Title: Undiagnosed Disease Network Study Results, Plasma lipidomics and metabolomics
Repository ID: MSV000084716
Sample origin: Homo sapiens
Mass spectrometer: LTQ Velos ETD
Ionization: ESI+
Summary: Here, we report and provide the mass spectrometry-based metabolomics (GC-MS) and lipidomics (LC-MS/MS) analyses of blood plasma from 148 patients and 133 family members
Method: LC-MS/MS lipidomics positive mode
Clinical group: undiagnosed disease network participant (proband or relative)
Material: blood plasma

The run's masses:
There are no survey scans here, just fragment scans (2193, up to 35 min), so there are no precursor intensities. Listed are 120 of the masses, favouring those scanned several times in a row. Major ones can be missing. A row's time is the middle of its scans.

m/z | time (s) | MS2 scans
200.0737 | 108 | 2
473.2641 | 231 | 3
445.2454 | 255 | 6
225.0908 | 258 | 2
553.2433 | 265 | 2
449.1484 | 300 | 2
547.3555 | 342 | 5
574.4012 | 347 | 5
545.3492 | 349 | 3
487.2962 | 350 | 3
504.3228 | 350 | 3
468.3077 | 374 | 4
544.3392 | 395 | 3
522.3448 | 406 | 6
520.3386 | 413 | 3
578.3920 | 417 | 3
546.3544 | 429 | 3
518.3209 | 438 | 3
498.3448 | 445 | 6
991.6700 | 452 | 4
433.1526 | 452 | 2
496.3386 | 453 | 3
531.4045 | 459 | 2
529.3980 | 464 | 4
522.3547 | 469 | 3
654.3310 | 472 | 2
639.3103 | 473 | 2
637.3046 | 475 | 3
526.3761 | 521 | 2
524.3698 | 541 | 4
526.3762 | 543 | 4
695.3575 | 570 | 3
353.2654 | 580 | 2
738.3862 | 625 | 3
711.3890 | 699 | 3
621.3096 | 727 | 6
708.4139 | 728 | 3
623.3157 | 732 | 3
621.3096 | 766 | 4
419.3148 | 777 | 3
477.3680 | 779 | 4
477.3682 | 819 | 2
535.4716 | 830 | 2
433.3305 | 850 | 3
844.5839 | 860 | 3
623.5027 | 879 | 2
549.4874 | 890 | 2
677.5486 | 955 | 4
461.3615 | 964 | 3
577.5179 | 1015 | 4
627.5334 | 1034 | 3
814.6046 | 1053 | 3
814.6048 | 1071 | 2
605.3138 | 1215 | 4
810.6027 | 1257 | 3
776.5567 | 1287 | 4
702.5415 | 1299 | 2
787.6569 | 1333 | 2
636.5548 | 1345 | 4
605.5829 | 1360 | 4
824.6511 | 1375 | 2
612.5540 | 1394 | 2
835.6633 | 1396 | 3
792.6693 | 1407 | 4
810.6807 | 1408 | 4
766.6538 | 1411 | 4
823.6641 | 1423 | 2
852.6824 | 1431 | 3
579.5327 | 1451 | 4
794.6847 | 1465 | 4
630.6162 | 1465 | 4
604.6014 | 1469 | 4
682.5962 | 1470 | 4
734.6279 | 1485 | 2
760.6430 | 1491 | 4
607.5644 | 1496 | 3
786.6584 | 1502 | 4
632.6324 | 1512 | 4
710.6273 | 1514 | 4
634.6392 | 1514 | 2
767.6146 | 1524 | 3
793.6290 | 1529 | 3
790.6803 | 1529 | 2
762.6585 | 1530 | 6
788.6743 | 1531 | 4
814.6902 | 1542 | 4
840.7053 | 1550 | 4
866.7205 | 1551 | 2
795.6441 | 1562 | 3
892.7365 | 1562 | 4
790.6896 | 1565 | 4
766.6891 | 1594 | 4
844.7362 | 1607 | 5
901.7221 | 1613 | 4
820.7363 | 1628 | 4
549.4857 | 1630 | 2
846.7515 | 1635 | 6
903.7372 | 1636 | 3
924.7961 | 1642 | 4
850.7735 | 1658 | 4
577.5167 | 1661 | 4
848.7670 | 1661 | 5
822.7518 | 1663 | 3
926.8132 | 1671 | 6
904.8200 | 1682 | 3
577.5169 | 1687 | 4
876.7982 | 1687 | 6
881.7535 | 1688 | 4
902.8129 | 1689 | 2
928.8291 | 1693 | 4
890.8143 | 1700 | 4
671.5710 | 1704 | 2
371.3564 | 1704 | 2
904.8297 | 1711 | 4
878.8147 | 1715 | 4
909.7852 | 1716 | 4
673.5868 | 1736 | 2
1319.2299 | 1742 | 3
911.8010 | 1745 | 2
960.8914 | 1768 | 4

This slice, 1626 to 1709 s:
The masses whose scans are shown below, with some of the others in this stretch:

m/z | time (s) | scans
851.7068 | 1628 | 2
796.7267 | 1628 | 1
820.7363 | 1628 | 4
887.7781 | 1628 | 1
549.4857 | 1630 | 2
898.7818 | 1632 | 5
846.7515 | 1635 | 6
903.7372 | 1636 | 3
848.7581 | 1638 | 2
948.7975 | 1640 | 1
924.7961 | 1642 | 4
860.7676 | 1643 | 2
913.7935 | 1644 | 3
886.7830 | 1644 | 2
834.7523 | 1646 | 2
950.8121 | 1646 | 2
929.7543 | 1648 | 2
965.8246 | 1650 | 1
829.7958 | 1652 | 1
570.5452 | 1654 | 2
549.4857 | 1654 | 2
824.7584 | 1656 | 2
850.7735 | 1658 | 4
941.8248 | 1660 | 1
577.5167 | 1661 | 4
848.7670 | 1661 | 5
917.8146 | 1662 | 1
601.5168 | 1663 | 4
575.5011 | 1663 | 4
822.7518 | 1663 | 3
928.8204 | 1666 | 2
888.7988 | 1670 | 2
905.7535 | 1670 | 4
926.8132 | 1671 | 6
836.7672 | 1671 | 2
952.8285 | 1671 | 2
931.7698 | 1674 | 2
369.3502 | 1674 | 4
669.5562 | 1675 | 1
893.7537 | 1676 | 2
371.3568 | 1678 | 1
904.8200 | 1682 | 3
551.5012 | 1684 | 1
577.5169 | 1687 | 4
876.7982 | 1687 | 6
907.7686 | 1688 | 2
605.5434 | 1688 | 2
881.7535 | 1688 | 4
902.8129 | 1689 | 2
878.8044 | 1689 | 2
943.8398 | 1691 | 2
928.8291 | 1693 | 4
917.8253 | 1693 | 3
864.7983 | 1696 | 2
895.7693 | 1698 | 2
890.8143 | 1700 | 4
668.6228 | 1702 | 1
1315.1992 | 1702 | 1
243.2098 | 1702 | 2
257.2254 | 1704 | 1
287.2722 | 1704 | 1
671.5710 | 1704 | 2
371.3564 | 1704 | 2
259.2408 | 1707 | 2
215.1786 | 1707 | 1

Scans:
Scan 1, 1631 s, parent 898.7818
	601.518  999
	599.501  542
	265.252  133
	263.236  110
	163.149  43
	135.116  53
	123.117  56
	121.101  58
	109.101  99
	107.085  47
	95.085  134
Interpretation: Lipid: TG 54:5 (C57H100O6, [M+NH4]+). Only the total of carbons and double bonds is known.
Peak formulas, by exact mass: m/z 95.085 C7H11+ | m/z 107.085 C8H11+ | m/z 109.101 C8H13+ | m/z 121.101 C9H13+ | m/z 123.117 C9H15+ | m/z 135.116 C10H15+ | m/z 163.149 C12H19+ | m/z 263.236 C18H31O+ | m/z 265.252 C18H33O+ | m/z 599.501 C39H67O4+ | m/z 601.518 C39H69O4+

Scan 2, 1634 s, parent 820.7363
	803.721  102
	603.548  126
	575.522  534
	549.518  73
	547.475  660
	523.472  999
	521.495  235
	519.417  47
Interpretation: Ion C51H98NO6+, likely [M+NH4]+ of C51H94O6; structure open. Likely class: Glycerolipids.
Peak formulas, by exact mass: m/z 523.472 C33H63O4+ | m/z 575.522 C34H71O6+

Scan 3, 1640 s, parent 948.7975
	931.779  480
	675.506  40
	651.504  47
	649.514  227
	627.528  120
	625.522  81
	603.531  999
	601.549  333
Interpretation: Lipid: TG 58:8 (C61H102O6, [M+NH4]+).

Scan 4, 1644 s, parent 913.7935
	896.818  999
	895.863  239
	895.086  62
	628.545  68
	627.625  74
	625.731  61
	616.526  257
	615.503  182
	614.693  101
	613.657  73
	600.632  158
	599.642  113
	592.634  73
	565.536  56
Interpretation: Ion formula probably C57H105N2O6+. Another ion of the same compound would help confirm this.

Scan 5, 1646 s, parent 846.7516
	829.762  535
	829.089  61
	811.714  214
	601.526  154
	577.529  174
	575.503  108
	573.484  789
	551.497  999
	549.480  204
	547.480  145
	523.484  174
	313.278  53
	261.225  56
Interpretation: Ion formula C53H100NO6+; adduct and structure open.

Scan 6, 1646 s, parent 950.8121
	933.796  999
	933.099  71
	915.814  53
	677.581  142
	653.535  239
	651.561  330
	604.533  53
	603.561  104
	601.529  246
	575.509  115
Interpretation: Ion formula probably C61H108NO6+. A better scan would help confirm this.

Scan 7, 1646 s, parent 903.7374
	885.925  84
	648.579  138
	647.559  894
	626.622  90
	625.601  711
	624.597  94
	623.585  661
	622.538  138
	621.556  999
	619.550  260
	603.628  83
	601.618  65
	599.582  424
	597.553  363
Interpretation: This mass peaks at the same time as that of scan 1, and together they fit one molecule, C57H100O6, as [M+NH4]+ there and [M+Na]+ here. So this ion is probably C57H100NaO6+.

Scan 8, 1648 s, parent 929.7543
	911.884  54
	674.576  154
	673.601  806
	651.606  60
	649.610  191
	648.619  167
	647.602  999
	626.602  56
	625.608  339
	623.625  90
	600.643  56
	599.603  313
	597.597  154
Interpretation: Ion formula C59H102NaO6+; adduct and structure open. A better scan would help confirm this.

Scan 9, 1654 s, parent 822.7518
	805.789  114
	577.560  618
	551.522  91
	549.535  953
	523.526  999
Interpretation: Ion formula probably C51H100NO6+. A better scan would help confirm this.

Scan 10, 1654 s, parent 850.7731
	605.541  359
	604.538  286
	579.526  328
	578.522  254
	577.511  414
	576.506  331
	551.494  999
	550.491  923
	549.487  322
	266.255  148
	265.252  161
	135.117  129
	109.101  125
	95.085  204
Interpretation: Ion formula C53H102NO6+; adduct and structure open. What was isolated is the M+2 isotope of that ion.

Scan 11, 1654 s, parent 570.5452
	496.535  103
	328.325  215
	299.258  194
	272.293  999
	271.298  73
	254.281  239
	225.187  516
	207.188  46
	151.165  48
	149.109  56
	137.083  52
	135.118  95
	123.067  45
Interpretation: Ion formula probably C35H72NO4+.
Peak formulas, by exact mass: m/z 271.298 C18H39O+ | m/z 272.293 C17H38NO+ | m/z 299.258 C18H35O3+

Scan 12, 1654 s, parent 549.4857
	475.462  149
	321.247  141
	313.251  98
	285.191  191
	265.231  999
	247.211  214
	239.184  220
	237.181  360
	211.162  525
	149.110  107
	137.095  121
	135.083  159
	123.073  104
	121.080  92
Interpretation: Ion formula C35H65O4+; adduct and structure open. A better scan would help confirm this.

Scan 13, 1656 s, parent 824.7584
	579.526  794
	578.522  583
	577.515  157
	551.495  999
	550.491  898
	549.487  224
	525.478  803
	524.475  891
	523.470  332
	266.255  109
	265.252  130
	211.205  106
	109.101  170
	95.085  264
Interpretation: Ion formula probably C51H100NO6+. What was isolated is the M+2 isotope of that ion.

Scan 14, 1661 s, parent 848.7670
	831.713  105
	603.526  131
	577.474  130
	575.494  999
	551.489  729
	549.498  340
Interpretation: Ion formula probably C53H102NO6+. A better scan would help confirm this.

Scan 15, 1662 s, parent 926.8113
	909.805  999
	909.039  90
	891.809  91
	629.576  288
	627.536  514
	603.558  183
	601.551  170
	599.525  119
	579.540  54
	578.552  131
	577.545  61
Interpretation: Ion formula probably C59H108NO6+.
Peak formulas, by exact mass: m/z 578.552 C37H72NO3+ | m/z 599.525 C36H71O6+ | m/z 627.536 C41H71O4+ | m/z 629.576 C41H75NO3+•

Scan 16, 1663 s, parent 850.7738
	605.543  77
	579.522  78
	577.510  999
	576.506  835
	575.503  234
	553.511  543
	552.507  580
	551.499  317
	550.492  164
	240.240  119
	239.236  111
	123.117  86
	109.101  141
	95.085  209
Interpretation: Ion formula C53H102NO6+; adduct and structure open. What was isolated is the M+2 isotope of that ion.

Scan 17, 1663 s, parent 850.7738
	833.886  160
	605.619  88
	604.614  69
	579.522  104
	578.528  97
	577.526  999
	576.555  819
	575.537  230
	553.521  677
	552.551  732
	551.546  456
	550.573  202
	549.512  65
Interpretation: Ion formula C53H102NO6+; adduct and structure open. What was isolated is the M+2 isotope of that ion.

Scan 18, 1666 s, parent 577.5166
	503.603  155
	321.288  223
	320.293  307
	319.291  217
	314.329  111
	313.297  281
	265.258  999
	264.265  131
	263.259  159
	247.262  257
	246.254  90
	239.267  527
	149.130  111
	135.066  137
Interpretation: Ion formula probably C37H69O4+. A better scan would help confirm this.

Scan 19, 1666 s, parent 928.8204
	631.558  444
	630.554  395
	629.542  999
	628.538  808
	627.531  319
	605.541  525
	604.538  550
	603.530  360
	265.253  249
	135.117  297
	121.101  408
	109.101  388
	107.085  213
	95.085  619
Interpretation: Ion formula C59H108NO6+; adduct and structure open. What was isolated is the M+2 isotope of that ion.

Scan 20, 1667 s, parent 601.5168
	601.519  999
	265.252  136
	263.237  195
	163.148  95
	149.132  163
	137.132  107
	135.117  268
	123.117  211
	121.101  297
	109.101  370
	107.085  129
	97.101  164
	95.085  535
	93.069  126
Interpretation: Ion formula probably C39H69O4+.
Peak formulas, by exact mass: m/z 93.069 C7H9+ | m/z 95.085 C7H11+ | m/z 97.101 C7H13+ | m/z 107.085 C8H11+ | m/z 109.101 C8H13+ | m/z 121.101 C9H13+ | m/z 123.117 C9H15+ | m/z 135.117 C10H15+ | m/z 137.132 C10H17+ | m/z 149.132 C11H17+ | m/z 163.148 C12H19+ | m/z 263.237 C18H31O+ | m/z 265.252 C18H33O+ | m/z 601.519 C39H69O4+ precursor

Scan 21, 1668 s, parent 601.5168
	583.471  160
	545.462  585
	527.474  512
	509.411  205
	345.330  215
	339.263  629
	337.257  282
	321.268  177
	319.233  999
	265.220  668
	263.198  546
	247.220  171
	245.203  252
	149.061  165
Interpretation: Ion formula probably C39H69O4+. A better scan would help confirm this. Some main peaks are unassigned, so the spectrum may be mixed.

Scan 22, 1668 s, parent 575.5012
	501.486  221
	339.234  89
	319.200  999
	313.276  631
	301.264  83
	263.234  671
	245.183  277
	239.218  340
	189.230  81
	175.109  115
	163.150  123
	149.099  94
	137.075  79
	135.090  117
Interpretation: Ion formula probably C37H67O4+. Some main peaks are unassigned, so the spectrum may be mixed.

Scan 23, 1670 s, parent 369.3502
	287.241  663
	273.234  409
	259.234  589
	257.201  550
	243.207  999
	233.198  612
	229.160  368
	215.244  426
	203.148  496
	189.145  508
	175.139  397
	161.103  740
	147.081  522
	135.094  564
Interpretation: Ion formula C27H45+; adduct and structure open. A better scan would help confirm this. Some main peaks are unassigned, so the spectrum may be mixed.

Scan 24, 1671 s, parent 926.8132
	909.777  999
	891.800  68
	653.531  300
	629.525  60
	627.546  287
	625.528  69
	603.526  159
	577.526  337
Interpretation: Ion formula C59H108NO6+; adduct and structure open.

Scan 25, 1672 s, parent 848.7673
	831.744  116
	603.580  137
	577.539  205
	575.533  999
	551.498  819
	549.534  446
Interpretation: Ion formula C53H102NO6+; adduct and structure open. A better scan would help confirm this.

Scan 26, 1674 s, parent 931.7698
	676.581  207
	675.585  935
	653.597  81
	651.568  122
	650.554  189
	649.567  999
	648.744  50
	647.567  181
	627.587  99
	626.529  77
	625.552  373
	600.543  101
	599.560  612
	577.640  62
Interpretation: Ion formula C59H104NaO6+; adduct and structure open. A better scan would help confirm this.

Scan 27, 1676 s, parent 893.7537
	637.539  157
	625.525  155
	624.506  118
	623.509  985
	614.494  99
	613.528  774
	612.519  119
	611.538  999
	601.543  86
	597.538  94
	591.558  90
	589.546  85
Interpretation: Ion formula C56H102NaO6+; adduct and structure open. A better scan would help confirm this.

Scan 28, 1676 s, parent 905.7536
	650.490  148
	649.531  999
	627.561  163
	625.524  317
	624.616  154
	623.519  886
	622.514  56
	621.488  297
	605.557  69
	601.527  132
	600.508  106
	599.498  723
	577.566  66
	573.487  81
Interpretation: Ion formula C57H102NaO6+; adduct and structure open. A better scan would help confirm this.
Peak formulas, by exact mass: m/z 599.498 C37H68NaO4+ | m/z 623.519 C36H72NaO6+ | m/z 650.490 C40H67NaO5+•

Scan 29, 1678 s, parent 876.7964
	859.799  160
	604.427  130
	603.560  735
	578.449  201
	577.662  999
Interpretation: Ion formula probably C55H106NO6+.
Peak formulas, by exact mass: m/z 577.662 C41H85+ | m/z 603.560 C39H73NO3+• | m/z 859.799 C55H105NO5+•

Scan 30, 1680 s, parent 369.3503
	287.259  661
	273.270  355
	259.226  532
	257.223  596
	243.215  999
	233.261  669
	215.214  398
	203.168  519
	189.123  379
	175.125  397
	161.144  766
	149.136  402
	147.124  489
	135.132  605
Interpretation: Ion formula probably C27H45+. A better scan would help confirm this. Some main peaks are unassigned, so the spectrum may be mixed.

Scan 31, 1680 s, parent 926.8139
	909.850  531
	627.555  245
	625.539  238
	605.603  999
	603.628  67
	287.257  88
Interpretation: Ion C59H108NO6+, likely [M+NH4]+ of C59H104O6; structure open. A better scan would help confirm this.
Peak formulas, by exact mass: m/z 287.257 C17H35O3+ | m/z 605.603 C44H77+ | m/z 625.539 C38H73O6+ | m/z 627.555 C38H75O6+

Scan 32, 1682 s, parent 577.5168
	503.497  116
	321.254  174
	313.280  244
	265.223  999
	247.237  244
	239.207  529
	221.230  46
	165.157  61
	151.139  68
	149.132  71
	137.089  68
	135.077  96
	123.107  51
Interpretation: Ion formula probably C37H69O4+. Some main peaks are unassigned, so the spectrum may be mixed.

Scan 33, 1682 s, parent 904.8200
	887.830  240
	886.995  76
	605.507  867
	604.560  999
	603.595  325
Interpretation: Ion formula probably C57H108NO6+. What was isolated is the M+2 isotope of that ion.

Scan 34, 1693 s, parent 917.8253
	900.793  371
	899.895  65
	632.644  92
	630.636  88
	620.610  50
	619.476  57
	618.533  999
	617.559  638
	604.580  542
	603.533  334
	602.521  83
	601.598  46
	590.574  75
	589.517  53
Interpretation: Ion formula C57H109N2O6+; adduct and structure open. Another ion of the same compound would help confirm this.
Peak formulas, by exact mass: m/z 603.533 C39H71O4+ | m/z 617.559 C39H73N2O3+ | m/z 618.533 C38H70N2O4+•

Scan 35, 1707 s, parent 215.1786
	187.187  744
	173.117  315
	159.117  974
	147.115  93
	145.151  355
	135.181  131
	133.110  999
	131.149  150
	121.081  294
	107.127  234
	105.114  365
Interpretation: Precursor loses C4H8 to 159.117. Fragments with one fitting formula: 159.117 C12H15+.

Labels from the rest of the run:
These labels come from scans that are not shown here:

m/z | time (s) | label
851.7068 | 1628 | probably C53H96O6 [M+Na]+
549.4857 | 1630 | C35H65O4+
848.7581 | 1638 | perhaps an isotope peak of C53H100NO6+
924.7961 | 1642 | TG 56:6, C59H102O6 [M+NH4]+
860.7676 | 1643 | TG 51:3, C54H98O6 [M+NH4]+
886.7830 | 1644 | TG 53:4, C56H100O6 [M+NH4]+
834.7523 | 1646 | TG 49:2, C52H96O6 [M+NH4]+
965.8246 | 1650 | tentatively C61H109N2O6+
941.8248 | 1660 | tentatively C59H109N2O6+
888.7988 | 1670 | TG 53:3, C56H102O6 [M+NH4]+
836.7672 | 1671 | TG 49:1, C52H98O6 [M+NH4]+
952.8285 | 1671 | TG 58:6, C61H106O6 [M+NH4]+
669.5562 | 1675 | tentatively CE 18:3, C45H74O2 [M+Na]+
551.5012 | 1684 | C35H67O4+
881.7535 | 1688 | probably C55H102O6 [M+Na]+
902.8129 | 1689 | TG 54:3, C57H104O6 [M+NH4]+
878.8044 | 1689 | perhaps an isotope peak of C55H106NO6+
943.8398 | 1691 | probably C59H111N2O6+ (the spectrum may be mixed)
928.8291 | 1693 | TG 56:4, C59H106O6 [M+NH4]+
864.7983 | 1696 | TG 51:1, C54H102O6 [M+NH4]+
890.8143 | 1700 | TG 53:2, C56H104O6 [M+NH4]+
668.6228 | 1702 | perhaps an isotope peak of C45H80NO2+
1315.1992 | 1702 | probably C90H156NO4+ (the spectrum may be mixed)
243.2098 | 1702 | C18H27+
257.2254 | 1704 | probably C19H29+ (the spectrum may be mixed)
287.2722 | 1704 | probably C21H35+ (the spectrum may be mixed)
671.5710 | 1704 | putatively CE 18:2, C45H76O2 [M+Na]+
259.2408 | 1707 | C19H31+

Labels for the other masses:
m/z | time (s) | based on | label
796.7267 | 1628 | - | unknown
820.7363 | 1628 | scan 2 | probably C51H94O6 [M+NH4]+
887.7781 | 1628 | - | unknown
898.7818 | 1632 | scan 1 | TG 54:5, C57H100O6 [M+NH4]+
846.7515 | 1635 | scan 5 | probably C53H100NO6+
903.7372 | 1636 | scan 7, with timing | probably [M+Na]+ of the molecule that gives 898.7818 (TG 54:5)
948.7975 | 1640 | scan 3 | TG 58:8, C61H102O6 [M+NH4]+
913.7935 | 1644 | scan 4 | tentatively C57H105N2O6+
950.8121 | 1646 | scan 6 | tentatively C61H108NO6+
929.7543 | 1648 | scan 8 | probably C59H102NaO6+
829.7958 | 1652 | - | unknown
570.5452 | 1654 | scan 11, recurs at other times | tentatively C35H72NO4+ (perhaps background, or a peak's tail)
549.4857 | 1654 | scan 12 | probably C35H65O4+
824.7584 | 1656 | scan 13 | perhaps an isotope peak of C51H100NO6+
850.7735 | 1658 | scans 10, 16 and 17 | perhaps an isotope peak of C53H102NO6+
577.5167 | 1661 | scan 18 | tentatively C37H69O4+
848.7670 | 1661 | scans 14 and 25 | tentatively C53H102NO6+
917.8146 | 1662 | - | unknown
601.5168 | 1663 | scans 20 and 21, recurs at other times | tentatively C39H69O4+ (perhaps background, or a peak's tail)
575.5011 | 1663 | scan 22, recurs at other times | tentatively C37H67O4+ (the spectrum may be mixed) (perhaps background, or a peak's tail)
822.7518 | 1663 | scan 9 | tentatively C51H100NO6+
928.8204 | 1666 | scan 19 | perhaps an isotope peak of C59H108NO6+
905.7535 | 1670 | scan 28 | probably C57H102NaO6+
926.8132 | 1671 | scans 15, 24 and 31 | probably C59H104O6 [M+NH4]+
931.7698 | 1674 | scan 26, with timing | probably [M+Na]+ of the molecule that gives 926.8132 (C59H104O6)
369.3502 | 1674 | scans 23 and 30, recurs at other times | probably C27H45+ (the spectrum may be mixed) (perhaps background, or a peak's tail)
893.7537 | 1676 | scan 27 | probably C56H102NaO6+
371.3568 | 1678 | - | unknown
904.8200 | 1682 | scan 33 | perhaps an isotope peak of C57H108NO6+
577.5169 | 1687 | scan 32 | tentatively C37H69O4+ (the spectrum may be mixed)
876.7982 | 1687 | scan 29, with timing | probably [M+NH4]+ of the molecule that gives 881.7535 (C55H102O6)
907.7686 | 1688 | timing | probably [M+Na]+ of the molecule that gives 902.8129 (TG 54:3)
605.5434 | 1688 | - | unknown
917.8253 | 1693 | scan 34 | probably C57H109N2O6+
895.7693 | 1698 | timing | probably [M+Na]+ of the molecule that gives 890.8143 (TG 53:2)
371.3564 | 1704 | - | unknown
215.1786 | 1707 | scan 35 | unknown

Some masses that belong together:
- At 1632 s, 2 masses probably come from one molecule, TG 54:5 (C57H100O6): 898.7818 [M+NH4]+ and 903.7372 [M+Na]+.
- At 1671 s, 2 masses probably come from one molecule, C59H104O6: 926.8132 [M+NH4]+ and 931.7698 [M+Na]+.
- At 1688 s, 2 masses probably come from one molecule, C55H102O6: 881.7535 [M+Na]+ and 876.7982 [M+NH4]+.
- At 1689 s, 2 masses probably come from one molecule, TG 54:3 (C57H104O6): 902.8129 [M+NH4]+ and 907.7686 [M+Na]+.
- At 1700 s, 2 masses probably come from one molecule, TG 53:2 (C56H104O6): 890.8143 [M+NH4]+ and 895.7693 [M+Na]+.